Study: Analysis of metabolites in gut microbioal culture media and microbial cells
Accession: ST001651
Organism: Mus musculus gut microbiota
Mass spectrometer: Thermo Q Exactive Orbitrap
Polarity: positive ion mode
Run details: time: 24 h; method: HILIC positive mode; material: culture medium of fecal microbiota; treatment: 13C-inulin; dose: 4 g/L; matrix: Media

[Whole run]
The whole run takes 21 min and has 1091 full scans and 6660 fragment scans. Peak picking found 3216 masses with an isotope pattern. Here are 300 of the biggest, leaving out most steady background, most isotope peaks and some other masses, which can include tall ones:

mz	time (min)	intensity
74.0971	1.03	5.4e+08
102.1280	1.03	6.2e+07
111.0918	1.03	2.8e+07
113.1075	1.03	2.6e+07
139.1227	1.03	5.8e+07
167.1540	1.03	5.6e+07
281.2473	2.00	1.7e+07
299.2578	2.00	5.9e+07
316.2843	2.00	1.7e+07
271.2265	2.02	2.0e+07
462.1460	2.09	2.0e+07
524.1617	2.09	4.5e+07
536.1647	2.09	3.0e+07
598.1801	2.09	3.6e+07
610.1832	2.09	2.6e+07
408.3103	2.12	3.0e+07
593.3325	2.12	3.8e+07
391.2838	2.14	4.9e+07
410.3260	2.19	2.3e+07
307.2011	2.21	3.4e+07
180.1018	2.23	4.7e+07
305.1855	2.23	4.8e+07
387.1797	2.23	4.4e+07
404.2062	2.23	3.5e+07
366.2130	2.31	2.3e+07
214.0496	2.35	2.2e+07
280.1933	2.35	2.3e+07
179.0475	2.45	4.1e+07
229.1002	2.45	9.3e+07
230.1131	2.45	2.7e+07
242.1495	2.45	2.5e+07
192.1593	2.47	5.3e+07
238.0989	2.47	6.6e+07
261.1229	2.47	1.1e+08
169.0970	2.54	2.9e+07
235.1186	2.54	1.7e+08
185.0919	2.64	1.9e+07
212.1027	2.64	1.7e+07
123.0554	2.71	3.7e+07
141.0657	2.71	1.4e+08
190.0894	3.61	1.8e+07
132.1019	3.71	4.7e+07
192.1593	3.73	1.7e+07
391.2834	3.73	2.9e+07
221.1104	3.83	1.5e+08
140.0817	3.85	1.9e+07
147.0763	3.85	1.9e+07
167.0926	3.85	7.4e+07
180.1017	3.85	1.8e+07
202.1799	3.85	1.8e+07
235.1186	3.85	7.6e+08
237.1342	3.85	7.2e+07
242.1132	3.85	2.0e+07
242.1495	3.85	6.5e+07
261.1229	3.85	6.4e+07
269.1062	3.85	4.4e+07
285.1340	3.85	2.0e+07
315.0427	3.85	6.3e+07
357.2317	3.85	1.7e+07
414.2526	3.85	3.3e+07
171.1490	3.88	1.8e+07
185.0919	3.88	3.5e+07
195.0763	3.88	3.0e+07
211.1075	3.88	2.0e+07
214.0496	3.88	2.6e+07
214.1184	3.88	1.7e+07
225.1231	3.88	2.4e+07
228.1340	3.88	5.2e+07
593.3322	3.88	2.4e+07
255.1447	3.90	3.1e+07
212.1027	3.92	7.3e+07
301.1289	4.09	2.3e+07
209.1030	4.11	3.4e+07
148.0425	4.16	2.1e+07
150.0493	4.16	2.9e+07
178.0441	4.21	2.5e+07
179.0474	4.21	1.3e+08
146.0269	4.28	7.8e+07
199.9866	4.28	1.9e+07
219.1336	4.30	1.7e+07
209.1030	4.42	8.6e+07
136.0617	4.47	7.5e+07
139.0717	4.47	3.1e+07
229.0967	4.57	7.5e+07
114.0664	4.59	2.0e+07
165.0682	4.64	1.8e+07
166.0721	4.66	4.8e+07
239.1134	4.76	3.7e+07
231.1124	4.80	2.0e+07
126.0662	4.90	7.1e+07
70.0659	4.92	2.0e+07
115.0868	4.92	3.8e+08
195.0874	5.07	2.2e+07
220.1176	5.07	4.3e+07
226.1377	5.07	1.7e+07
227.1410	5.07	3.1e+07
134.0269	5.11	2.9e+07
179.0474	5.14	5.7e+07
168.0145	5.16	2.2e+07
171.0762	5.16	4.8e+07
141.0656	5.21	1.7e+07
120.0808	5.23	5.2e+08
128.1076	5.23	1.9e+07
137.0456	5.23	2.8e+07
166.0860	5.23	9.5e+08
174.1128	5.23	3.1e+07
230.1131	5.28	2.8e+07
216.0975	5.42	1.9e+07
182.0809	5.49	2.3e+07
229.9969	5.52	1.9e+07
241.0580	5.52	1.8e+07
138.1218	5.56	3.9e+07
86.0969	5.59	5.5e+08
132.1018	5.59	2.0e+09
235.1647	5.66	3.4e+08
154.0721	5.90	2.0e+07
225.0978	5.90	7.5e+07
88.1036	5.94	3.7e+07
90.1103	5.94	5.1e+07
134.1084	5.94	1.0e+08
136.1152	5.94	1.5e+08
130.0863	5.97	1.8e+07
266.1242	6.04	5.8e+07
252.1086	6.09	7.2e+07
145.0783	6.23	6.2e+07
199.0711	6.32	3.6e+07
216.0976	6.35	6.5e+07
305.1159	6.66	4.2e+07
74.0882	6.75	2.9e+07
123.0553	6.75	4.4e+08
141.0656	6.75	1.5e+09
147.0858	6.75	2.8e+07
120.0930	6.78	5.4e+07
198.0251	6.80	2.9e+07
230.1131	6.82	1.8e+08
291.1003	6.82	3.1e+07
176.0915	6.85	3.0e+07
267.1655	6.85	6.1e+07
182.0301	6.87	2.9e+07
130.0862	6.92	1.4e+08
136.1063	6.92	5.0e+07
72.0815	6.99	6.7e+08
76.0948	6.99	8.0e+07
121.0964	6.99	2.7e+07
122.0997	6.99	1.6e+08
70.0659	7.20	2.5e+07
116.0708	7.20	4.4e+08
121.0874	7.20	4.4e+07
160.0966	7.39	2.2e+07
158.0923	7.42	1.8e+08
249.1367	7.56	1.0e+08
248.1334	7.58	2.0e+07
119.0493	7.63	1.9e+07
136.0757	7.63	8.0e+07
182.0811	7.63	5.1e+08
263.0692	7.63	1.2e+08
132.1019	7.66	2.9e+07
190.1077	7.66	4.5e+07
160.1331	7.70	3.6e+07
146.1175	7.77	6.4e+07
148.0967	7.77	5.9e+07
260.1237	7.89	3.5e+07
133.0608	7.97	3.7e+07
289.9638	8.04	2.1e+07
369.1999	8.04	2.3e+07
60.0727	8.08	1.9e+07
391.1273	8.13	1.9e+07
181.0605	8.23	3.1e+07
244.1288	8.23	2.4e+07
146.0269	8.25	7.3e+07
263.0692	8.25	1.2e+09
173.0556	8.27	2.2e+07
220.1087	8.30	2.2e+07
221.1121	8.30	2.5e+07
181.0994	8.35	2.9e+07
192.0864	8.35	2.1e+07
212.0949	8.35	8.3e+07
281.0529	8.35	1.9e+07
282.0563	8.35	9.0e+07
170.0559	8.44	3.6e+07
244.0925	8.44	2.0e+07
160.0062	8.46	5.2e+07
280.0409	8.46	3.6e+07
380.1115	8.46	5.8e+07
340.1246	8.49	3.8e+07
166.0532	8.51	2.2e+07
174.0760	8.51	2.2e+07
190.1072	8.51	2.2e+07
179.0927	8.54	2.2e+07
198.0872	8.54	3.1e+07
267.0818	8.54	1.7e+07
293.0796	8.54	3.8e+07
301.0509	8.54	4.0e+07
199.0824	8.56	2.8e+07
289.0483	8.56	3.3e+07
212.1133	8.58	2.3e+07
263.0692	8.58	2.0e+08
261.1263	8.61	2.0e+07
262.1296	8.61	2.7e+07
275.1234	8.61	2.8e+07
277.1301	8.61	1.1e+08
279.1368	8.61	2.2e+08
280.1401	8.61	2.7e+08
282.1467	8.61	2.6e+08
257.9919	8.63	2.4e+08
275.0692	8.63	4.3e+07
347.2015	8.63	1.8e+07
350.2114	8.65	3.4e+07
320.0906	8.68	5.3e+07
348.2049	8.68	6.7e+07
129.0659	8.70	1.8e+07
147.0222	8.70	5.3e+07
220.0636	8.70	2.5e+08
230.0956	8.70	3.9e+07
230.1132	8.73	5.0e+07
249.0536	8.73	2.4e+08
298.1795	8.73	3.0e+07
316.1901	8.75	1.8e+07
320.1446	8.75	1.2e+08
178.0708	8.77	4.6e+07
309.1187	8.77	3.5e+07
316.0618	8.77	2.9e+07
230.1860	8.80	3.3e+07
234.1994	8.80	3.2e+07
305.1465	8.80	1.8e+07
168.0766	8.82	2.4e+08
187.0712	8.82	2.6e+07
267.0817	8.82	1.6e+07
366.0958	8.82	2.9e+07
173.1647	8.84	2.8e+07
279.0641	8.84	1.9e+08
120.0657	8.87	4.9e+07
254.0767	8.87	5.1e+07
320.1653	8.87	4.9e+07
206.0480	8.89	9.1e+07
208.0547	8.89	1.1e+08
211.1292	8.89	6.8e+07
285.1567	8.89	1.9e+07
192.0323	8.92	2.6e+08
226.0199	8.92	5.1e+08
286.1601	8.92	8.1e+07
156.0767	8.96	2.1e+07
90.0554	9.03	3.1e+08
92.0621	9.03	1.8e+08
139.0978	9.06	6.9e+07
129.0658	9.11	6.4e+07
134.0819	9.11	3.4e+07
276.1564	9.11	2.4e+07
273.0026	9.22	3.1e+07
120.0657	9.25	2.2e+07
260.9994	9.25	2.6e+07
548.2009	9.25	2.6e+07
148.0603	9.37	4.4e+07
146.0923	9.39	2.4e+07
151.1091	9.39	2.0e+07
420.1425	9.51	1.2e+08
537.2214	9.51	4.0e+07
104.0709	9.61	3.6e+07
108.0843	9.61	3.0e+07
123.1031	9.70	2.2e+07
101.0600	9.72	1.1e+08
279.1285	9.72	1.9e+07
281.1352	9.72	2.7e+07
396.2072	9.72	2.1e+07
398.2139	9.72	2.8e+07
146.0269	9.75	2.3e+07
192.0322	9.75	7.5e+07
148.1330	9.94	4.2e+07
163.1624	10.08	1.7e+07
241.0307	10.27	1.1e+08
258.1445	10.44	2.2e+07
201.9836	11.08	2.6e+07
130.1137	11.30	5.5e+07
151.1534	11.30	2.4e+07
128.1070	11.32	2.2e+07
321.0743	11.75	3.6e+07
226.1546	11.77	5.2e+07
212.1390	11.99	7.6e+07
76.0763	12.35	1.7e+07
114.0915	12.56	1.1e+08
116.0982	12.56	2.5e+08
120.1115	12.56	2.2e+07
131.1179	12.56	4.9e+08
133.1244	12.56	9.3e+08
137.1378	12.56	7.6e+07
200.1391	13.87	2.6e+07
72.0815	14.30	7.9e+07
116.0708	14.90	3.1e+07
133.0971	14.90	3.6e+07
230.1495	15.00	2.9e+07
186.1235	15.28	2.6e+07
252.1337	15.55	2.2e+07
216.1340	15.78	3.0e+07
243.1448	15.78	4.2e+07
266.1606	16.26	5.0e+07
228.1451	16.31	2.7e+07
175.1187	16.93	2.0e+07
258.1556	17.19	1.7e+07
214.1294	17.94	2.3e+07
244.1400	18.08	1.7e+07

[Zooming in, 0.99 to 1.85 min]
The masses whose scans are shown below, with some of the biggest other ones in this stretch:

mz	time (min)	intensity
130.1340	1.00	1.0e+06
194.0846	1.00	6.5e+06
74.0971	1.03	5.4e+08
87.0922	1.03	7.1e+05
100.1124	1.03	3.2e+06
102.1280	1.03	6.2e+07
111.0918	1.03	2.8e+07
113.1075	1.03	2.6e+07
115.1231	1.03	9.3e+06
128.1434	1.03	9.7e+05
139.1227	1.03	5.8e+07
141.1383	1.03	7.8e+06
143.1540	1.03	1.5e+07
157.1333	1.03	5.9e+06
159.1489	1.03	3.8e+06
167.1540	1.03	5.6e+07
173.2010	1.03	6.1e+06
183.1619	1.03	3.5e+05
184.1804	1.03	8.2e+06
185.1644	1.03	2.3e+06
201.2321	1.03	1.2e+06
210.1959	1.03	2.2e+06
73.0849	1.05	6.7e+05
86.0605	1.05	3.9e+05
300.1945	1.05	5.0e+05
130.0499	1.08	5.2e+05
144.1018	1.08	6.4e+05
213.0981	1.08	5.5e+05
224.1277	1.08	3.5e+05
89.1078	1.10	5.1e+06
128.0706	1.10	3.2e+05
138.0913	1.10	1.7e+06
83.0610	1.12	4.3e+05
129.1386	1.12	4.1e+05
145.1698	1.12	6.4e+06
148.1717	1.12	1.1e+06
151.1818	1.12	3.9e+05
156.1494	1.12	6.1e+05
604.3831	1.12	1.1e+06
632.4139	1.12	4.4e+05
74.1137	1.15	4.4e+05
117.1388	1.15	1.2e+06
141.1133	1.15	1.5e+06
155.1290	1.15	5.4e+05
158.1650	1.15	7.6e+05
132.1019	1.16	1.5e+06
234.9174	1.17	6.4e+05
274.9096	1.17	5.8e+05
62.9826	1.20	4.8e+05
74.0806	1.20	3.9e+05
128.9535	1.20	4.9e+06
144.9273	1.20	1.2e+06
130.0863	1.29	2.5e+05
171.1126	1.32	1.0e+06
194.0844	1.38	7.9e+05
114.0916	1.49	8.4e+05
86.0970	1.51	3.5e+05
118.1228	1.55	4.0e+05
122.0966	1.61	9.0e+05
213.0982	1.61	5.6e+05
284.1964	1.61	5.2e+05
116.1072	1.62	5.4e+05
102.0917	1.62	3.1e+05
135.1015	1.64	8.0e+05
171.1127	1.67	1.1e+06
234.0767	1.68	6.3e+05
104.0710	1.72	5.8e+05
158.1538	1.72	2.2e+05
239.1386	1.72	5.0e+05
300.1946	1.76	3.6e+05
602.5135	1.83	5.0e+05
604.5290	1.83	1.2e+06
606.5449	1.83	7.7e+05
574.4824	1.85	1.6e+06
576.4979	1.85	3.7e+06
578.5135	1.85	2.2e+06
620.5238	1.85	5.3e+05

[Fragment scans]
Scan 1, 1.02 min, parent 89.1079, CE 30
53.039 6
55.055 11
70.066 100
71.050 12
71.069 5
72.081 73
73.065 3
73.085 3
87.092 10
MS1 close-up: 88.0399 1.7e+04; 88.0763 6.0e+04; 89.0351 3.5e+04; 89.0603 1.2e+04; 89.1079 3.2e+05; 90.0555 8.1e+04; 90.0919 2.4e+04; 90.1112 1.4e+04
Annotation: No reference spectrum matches. Formula: undetermined. Precursor loses NH3 to 72.081. Low-mass fragments fit 87.092 C4H11N2+, 72.081 C4H10N+.

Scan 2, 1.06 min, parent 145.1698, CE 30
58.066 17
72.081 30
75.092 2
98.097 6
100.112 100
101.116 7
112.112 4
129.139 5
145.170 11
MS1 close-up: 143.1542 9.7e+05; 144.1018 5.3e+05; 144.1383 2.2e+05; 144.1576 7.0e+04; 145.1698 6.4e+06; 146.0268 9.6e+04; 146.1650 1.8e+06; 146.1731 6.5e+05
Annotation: Tentative composition C8H21N2+. This ion alone may not settle the call.
Peaks: 58.066: C3H8N+; 72.081: C4H10N+; 100.112: C6H14N+; 129.139: C7H17N2+; 145.170: precursor

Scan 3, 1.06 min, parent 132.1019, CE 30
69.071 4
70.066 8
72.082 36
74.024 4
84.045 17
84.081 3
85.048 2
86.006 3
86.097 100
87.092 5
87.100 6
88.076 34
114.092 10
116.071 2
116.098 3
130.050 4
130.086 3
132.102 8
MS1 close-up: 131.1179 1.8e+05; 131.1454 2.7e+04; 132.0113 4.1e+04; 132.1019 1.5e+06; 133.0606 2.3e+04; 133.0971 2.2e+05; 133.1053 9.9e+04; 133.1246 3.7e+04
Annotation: Ion C6H14NO2+, likely [M+H]+ of C6H13NO2; structure open.
Possible structures for C6H13NO2 [M+H]+ (probability): Leucine, CC(C)CC(N)C(=O)O (0.29); Isoleucine, CCC(C)C(N)C(=O)O (0.10); none of these (0.61)
Peaks: 70.066: C4H8N+; 72.082: C4H10N+; 74.024: C2H4NO2+; 84.045: C4H6NO+; 86.097: C5H12N+; 88.076: C4H10NO+; 114.092: C6H12NO+; 132.102: precursor

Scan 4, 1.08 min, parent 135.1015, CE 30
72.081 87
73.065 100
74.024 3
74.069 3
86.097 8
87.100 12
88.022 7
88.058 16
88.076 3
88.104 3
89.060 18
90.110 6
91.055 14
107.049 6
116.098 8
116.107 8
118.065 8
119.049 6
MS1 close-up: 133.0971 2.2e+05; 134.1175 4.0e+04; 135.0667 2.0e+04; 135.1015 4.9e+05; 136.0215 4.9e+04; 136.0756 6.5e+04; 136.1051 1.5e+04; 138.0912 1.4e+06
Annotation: Tentatively 2-(2-Ethoxyethoxy)ethanol, CCOCCOCCO or a related isomer (C6H14O3, [M+H]+).

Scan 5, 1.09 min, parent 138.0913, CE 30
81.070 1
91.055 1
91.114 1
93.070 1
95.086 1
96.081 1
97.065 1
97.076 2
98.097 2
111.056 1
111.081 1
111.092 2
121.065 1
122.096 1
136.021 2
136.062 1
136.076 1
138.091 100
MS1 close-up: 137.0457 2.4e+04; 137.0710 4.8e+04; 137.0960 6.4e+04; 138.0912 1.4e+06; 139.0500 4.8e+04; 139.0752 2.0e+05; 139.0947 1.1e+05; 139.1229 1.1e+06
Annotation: Ion formula C8H12NO+; adduct and structure open.

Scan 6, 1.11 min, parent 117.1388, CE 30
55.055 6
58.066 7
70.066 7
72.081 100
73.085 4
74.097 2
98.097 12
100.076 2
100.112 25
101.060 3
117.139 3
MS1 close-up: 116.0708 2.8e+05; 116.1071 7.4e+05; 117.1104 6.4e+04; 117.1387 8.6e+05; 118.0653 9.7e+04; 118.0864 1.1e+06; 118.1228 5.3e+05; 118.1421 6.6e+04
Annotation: Ion formula C6H17N2+; adduct and structure open. Class: Organonitrogen compounds.
Peaks: 55.055: C4H7+; 58.066: C3H8N+; 72.081: C4H10N+; 100.112: C6H14N+; 117.139: precursor

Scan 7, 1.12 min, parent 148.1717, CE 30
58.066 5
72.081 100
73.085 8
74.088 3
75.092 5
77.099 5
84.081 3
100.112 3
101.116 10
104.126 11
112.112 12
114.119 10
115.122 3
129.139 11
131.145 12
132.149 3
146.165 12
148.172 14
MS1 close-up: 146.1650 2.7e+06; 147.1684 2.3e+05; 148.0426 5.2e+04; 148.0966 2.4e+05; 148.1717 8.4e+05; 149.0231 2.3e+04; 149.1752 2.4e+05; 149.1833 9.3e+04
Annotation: Likely spermidine, NCCCCNCCCN (C7H19N3, [M+H]+). Class: Organonitrogen compounds. The selected precursor is its M+2 isotope peak.

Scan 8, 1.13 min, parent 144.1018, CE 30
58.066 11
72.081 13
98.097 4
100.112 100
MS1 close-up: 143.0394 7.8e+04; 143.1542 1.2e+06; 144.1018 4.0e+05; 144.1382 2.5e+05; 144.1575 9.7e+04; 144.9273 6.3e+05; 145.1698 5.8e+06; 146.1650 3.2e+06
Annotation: Ion formula C7H14NO2+; adduct and structure open.
Peaks: 58.066: C3H8N+; 72.081: C4H10N+; 98.097: C6H12N+; 100.112: C6H14N+

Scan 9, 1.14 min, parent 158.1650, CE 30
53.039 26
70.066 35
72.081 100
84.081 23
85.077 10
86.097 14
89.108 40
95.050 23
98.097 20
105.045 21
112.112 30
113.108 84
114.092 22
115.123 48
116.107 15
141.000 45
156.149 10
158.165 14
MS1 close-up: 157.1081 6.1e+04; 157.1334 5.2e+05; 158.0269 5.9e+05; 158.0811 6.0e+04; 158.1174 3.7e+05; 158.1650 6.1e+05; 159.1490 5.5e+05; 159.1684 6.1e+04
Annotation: Ion formula C8H20N3+; adduct and structure open.
Peaks: 53.039: C4H5+; 70.066: C4H8N+; 72.081: C4H10N+; 84.081: C5H10N+; 85.077: C4H9N2+; 86.097: C5H12N+; 89.108: C4H13N2+; 98.097: C6H12N+; 112.112: C7H14N+; 113.108: C6H13N2+; 115.123: C6H15N2+; 158.165: precursor

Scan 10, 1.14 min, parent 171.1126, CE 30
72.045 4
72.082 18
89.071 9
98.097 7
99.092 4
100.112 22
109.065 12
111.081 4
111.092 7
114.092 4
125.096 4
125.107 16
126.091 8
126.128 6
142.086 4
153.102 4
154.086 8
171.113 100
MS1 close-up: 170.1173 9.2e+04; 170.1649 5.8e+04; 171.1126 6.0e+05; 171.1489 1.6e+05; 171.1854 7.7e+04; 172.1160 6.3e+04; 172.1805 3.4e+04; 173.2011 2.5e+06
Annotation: Ion formula C8H15N2O2+; adduct and structure open.
Peaks: 72.045: C3H6NO+; 72.082: C4H10N+; 89.071: C3H9N2O+; 98.097: C6H12N+; 99.092: C5H11N2+; 100.112: C6H14N+; 109.065: C7H9O+; 111.081: C7H11O+; 111.092: C6H11N2+; 114.092: C6H12NO+; 125.107: C7H13N2+; 126.091: C7H12NO+; 142.086: C7H12NO2+; 153.102: C8H13N2O+; 154.086: C8H12NO2+; 171.113: precursor

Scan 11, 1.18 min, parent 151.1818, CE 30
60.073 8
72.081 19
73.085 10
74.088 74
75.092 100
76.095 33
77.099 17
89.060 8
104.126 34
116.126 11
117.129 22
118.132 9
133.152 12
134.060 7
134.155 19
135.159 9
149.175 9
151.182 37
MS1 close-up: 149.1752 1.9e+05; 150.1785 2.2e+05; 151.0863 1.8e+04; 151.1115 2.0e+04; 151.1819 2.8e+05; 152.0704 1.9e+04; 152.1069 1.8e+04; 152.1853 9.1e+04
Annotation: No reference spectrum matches. Formula: undetermined. Precursor loses NH3 to 134.155.

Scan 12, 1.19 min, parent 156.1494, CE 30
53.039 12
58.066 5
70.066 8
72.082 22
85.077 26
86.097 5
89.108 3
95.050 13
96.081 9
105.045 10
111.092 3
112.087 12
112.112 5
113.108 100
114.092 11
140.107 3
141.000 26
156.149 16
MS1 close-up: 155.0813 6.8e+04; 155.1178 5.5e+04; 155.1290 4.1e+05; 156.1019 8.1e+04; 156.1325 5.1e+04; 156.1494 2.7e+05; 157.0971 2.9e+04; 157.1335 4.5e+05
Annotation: Tentative composition C8H18N3+.
Peaks: 53.039: C4H5+; 58.066: C3H8N+; 70.066: C4H8N+; 72.082: C4H10N+; 85.077: C4H9N2+; 86.097: C5H12N+; 96.081: C6H10N+; 112.087: C5H10N3+; 112.112: C7H14N+; 113.108: C6H13N2+; 156.149: precursor

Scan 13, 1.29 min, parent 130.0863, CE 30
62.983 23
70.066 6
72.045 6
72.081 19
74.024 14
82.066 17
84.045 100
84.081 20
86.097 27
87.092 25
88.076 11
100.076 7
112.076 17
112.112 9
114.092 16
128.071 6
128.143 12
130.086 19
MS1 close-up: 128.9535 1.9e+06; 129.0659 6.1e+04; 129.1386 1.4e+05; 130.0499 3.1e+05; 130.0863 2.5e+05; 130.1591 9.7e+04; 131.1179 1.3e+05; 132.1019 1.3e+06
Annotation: Ion C6H12NO2+, likely [M+H]+ of C6H11NO2; structure open.
Peaks: 70.066: C4H8N+; 72.045: C3H6NO+; 72.081: C4H10N+; 74.024: C2H4NO2+; 82.066: C5H8N+; 84.045: C4H6NO+; 84.081: C5H10N+; 86.097: C5H12N+; 88.076: C4H10NO+; 100.076: C5H10NO+; 112.076: C6H10NO+; 130.086: precursor

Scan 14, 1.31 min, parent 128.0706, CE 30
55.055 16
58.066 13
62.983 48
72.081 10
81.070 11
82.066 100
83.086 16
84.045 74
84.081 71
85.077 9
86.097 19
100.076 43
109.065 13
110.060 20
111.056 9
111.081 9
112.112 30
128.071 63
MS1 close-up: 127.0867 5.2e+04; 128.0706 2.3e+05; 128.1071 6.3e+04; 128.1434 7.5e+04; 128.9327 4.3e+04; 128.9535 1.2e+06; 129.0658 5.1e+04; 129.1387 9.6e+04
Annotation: Ion formula C6H10NO2+; adduct and structure open.
Peaks: 55.055: C4H7+; 58.066: C3H8N+; 72.081: C4H10N+; 82.066: C5H8N+; 84.045: C4H6NO+; 84.081: C5H10N+; 100.076: C5H10NO+; 110.060: C6H8NO+; 128.071: precursor

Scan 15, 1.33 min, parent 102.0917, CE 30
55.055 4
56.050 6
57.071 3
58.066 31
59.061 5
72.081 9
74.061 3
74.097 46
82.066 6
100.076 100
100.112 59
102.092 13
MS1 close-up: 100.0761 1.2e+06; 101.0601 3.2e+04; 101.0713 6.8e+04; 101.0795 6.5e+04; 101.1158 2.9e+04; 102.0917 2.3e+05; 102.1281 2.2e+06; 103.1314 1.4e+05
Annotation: Ion formula C5H12NO+; adduct and structure open. The spectrum may be mixed.

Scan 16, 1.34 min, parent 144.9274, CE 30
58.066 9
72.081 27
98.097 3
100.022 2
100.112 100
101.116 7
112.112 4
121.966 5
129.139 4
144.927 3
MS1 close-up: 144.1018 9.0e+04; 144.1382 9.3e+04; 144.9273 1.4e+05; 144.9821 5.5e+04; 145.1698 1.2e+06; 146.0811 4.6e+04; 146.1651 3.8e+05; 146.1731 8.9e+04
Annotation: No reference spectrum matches. Formula: undetermined. The spectrum may be mixed.

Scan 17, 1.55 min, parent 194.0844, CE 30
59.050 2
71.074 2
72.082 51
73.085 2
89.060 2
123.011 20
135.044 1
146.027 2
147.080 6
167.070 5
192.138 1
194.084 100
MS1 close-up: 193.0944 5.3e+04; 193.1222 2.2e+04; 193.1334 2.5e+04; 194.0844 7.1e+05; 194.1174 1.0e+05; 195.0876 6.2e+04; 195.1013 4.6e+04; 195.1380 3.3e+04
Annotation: Tentative composition C7H16NO3S+.
Peaks: 59.050: C3H7O+; 72.082: C4H10N+; 123.011: C3H7O3S+; 146.027: C5H8NO2S+; 194.084: precursor

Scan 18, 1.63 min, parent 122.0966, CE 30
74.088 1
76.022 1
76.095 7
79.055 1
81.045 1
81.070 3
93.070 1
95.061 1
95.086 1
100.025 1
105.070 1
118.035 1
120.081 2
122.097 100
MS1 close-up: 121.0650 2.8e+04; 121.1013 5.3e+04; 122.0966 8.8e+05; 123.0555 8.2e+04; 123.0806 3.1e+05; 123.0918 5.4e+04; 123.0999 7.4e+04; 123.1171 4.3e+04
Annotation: Tentative composition C8H12N+. This ion alone may not settle the call.

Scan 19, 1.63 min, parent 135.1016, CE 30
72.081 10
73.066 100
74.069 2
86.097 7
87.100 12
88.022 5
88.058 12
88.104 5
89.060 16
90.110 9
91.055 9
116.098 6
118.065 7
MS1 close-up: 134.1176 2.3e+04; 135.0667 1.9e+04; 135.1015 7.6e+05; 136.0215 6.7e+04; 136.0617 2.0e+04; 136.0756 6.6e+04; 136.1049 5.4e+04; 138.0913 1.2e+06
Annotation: Tentatively 2-(2-Ethoxyethoxy)ethanol, CCOCCOCCO or a related isomer (C6H14O3, [M+H]+). Class: Organooxygen compounds.
Possible structures for C6H14O3 [M+H]+ (probability): 2-(2-Ethoxyethoxy)ethanol, CCOCCOCCO (0.33); none of these (0.67)
Peaks: 73.066: C4H9O+; 89.060: C4H9O2+

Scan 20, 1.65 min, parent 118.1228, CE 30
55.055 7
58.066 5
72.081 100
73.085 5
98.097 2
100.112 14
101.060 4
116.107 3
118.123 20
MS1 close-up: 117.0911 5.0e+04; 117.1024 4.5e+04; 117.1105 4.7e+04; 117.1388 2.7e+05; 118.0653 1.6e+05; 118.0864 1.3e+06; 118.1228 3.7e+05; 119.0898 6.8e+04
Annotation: Tentatively N,N-Diethylethanolamine, CCN(CC)CCO or a related isomer (C6H15NO, [M+H]+). The spectrum may be mixed.
Possible structures for C6H15NO [M+H]+ (probability): N,N-Diethylethanolamine, CCN(CC)CCO (0.39); none of these (0.61)
Peaks: 55.055: C4H7+; 58.066: C3H8N+; 72.081: C4H10N+; 100.112: C6H14N+; 118.123: precursor

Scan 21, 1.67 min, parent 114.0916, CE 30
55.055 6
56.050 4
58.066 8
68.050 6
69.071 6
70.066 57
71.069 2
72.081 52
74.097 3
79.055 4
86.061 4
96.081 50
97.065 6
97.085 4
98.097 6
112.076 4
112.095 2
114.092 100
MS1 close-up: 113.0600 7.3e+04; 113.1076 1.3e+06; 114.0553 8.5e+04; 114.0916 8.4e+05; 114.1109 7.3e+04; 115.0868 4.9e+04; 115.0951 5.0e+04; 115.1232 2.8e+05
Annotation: Ion formula C6H12NO+; adduct and structure open.
Peaks: 55.055: C4H7+; 56.050: C3H6N+; 58.066: C3H8N+; 68.050: C4H6N+; 69.071: C5H9+; 70.066: C4H8N+; 72.081: C4H10N+; 79.055: C6H7+; 86.061: C4H8NO+; 96.081: C6H10N+; 97.065: C6H9O+; 114.092: precursor

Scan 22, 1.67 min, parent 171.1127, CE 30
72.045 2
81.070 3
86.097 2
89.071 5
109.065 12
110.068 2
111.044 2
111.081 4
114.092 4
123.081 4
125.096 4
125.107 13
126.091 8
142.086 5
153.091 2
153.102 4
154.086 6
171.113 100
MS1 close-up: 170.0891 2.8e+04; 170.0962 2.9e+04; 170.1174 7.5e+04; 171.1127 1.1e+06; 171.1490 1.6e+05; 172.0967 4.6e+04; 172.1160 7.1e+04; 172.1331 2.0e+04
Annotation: Ion formula C8H15N2O2+; adduct and structure open.
Peaks: 72.045: C3H6NO+; 81.070: C6H9+; 86.097: C5H12N+; 89.071: C3H9N2O+; 109.065: C7H9O+; 111.044: C6H7O2+; 111.081: C7H11O+; 114.092: C6H12NO+; 125.107: C7H13N2+; 126.091: C7H12NO+; 142.086: C7H12NO2+; 153.102: C8H13N2O+; 154.086: C8H12NO2+; 171.113: precursor

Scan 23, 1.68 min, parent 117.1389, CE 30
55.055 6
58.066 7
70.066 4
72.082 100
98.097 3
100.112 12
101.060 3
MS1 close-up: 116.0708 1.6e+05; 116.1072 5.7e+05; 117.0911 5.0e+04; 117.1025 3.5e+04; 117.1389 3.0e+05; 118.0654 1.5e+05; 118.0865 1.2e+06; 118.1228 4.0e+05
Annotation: Ion formula C6H17N2+; adduct and structure open.
Peaks: 55.055: C4H7+; 58.066: C3H8N+; 72.082: C4H10N+; 100.112: C6H14N+

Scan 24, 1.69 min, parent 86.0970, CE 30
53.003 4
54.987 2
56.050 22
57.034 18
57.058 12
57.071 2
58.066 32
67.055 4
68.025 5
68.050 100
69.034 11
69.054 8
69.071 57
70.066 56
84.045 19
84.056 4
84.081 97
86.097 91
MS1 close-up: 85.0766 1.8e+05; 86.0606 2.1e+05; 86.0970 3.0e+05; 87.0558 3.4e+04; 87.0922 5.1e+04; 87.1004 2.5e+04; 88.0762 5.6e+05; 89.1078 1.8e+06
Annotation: Ion C5H12N+, likely [M+H]+ of C5H11N; structure open.

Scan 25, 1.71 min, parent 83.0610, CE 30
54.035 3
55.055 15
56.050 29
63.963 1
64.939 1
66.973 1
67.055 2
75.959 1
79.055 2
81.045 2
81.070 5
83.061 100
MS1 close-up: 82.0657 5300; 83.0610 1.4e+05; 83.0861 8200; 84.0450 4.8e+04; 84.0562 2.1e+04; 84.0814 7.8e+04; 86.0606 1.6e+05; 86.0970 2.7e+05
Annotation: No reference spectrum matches. Formula: undetermined. Precursor loses HCN to 56.050. Low-mass fragments fit 81.045 C4H5N2+.

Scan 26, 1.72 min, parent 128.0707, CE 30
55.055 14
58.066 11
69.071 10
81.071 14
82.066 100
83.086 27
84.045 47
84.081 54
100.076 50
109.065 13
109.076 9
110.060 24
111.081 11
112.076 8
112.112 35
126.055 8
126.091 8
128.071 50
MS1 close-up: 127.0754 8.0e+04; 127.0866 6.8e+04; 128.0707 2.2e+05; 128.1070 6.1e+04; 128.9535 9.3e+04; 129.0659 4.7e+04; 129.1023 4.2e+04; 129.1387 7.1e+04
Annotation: Ion formula C6H10NO2+; adduct and structure open.
Peaks: 55.055: C4H7+; 58.066: C3H8N+; 69.071: C5H9+; 82.066: C5H8N+; 84.045: C4H6NO+; 84.081: C5H10N+; 100.076: C5H10NO+; 110.060: C6H8NO+; 128.071: precursor

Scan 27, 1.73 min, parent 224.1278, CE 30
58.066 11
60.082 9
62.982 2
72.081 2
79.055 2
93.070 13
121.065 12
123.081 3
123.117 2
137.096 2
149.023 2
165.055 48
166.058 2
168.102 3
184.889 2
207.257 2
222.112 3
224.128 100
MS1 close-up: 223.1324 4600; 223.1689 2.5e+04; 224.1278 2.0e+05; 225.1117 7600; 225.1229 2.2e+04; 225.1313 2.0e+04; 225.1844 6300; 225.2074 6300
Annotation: Ion formula C12H18NO3+; adduct and structure open.
Peaks: 58.066: C3H8N+; 60.082: C3H10N+; 72.081: C4H10N+; 79.055: C6H7+; 93.070: C7H9+; 121.065: C8H9O+; 123.081: C8H11O+; 123.117: C9H15+; 137.096: C9H13O+; 165.055: C9H9O3+; 168.102: C9H14NO2+; 224.128: precursor

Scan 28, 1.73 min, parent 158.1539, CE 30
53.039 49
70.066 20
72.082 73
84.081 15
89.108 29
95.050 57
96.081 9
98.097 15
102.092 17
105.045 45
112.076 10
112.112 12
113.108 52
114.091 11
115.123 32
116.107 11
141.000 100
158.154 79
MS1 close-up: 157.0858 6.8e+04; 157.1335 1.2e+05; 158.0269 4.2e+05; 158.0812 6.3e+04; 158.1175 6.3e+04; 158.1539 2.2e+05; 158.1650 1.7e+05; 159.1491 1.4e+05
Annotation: Ion C9H20NO+, likely [M+H]+ of C9H19NO; structure open. The spectrum may be mixed.

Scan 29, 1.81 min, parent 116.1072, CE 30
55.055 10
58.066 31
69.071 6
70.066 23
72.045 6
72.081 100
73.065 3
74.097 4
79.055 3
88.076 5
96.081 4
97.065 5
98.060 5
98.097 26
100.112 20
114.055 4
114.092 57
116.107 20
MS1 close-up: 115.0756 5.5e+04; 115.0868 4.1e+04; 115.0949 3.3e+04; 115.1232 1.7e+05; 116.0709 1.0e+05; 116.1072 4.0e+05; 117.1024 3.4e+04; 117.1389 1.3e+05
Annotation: Ion formula C6H14NO+; adduct and structure open.
Peaks: 55.055: C4H7+; 58.066: C3H8N+; 69.071: C5H9+; 70.066: C4H8N+; 72.045: C3H6NO+; 72.081: C4H10N+; 74.097: C4H12N+; 88.076: C4H10NO+; 98.097: C6H12N+; 116.107: precursor

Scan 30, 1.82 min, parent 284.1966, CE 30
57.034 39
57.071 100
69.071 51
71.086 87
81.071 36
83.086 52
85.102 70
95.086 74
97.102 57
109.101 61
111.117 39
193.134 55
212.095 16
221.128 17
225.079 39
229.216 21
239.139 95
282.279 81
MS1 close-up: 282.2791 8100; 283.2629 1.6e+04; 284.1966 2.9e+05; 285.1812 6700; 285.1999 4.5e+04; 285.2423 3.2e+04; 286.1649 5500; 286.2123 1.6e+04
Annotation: Tentative composition C14H26N3O3+. This scan alone may not settle the call.
Peaks: 57.034: C3H5O+; 57.071: C4H9+; 69.071: C5H9+; 71.086: C5H11+; 81.071: C6H9+; 83.086: C6H11+; 85.102: C6H13+; 95.086: C7H11+; 97.102: C7H13+; 109.101: C8H13+; 111.117: C8H15+; 193.134: C11H17N2O+; 221.128: C12H17N2O2+; 239.139: C12H19N2O3+

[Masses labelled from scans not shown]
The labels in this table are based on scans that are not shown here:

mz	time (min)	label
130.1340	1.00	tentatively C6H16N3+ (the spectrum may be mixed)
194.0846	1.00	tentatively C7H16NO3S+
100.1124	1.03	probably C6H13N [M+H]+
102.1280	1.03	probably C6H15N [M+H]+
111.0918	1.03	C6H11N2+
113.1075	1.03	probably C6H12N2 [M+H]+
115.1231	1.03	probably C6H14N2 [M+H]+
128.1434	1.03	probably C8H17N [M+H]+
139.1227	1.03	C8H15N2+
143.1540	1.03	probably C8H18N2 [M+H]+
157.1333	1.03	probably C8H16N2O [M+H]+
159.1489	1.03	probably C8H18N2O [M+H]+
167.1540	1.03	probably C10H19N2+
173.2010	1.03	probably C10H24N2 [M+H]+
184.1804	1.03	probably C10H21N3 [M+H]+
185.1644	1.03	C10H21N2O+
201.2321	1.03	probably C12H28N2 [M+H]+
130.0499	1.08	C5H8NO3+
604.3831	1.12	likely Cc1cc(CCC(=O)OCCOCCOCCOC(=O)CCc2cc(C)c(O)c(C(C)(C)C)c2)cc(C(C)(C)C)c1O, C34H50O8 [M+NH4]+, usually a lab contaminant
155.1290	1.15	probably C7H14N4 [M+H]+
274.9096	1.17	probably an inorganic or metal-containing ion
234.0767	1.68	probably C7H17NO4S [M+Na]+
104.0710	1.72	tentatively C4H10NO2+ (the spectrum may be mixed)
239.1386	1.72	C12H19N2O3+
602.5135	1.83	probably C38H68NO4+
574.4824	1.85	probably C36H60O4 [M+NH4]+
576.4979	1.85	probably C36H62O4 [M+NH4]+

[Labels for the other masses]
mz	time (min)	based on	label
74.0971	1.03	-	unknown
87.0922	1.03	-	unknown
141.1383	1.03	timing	probably [M+H-H2O]+ of the molecule that gives 159.1489 (C8H18N2O)
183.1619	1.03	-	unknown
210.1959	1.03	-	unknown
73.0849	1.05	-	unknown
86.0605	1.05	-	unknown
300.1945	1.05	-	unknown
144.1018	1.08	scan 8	C7H14NO2+
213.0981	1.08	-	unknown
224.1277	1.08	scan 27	C12H18NO3+
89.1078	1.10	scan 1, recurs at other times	unknown (perhaps background, or a peak's tail)
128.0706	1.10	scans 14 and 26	C6H10NO2+
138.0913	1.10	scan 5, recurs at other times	probably C8H12NO+ (perhaps background, or a peak's tail)
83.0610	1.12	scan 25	unknown
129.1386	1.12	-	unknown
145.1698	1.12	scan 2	tentatively C8H21N2+
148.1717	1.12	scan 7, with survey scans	probably an isotope peak of 145.1698
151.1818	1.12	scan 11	unknown
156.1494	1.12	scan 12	tentatively C8H18N3+
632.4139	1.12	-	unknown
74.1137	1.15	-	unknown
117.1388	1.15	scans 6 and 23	C6H17N2+
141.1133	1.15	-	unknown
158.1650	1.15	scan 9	C8H20N3+
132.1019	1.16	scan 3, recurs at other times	probably C6H13NO2 [M+H]+ (perhaps background, or a peak's tail)
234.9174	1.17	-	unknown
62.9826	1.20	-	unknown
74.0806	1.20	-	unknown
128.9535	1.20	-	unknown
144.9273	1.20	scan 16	unknown
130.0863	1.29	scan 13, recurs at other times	probably C6H11NO2 [M+H]+ (perhaps background, or a peak's tail)
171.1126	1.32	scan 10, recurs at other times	C8H15N2O2+ (perhaps background, or a peak's tail)
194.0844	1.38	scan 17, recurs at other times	tentatively C7H16NO3S+ (perhaps background, or a peak's tail)
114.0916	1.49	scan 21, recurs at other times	C6H12NO+ (perhaps background, or a peak's tail)
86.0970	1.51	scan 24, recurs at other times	probably C5H11N [M+H]+ (perhaps background, or a peak's tail)
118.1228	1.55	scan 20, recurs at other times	tentatively N,N-Diethylethanolamine or an isomer, C6H15NO [M+H]+ (the spectrum may be mixed), usually a lab contaminant (perhaps background, or a peak's tail)
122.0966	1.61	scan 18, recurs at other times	tentatively C8H12N+ (perhaps background, or a peak's tail)
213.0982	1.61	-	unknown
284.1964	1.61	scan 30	tentatively C14H26N3O3+
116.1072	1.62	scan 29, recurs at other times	C6H14NO+ (perhaps background, or a peak's tail)
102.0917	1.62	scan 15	probably C5H12NO+ (the spectrum may be mixed)
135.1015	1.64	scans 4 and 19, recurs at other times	tentatively 2-(2-Ethoxyethoxy)ethanol or an isomer, C6H14O3 [M+H]+, usually a lab contaminant (perhaps background, or a peak's tail)
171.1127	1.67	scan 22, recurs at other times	C8H15N2O2+ (perhaps background, or a peak's tail)
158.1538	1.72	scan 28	probably C9H19NO [M+H]+ (the spectrum may be mixed)
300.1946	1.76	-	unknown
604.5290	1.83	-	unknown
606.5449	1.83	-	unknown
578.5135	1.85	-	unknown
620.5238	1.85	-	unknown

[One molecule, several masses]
- At 1.03 min, 2 masses probably come from one molecule, C8H18N2O: 159.1489 [M+H]+ and 141.1383 [M+H-H2O]+.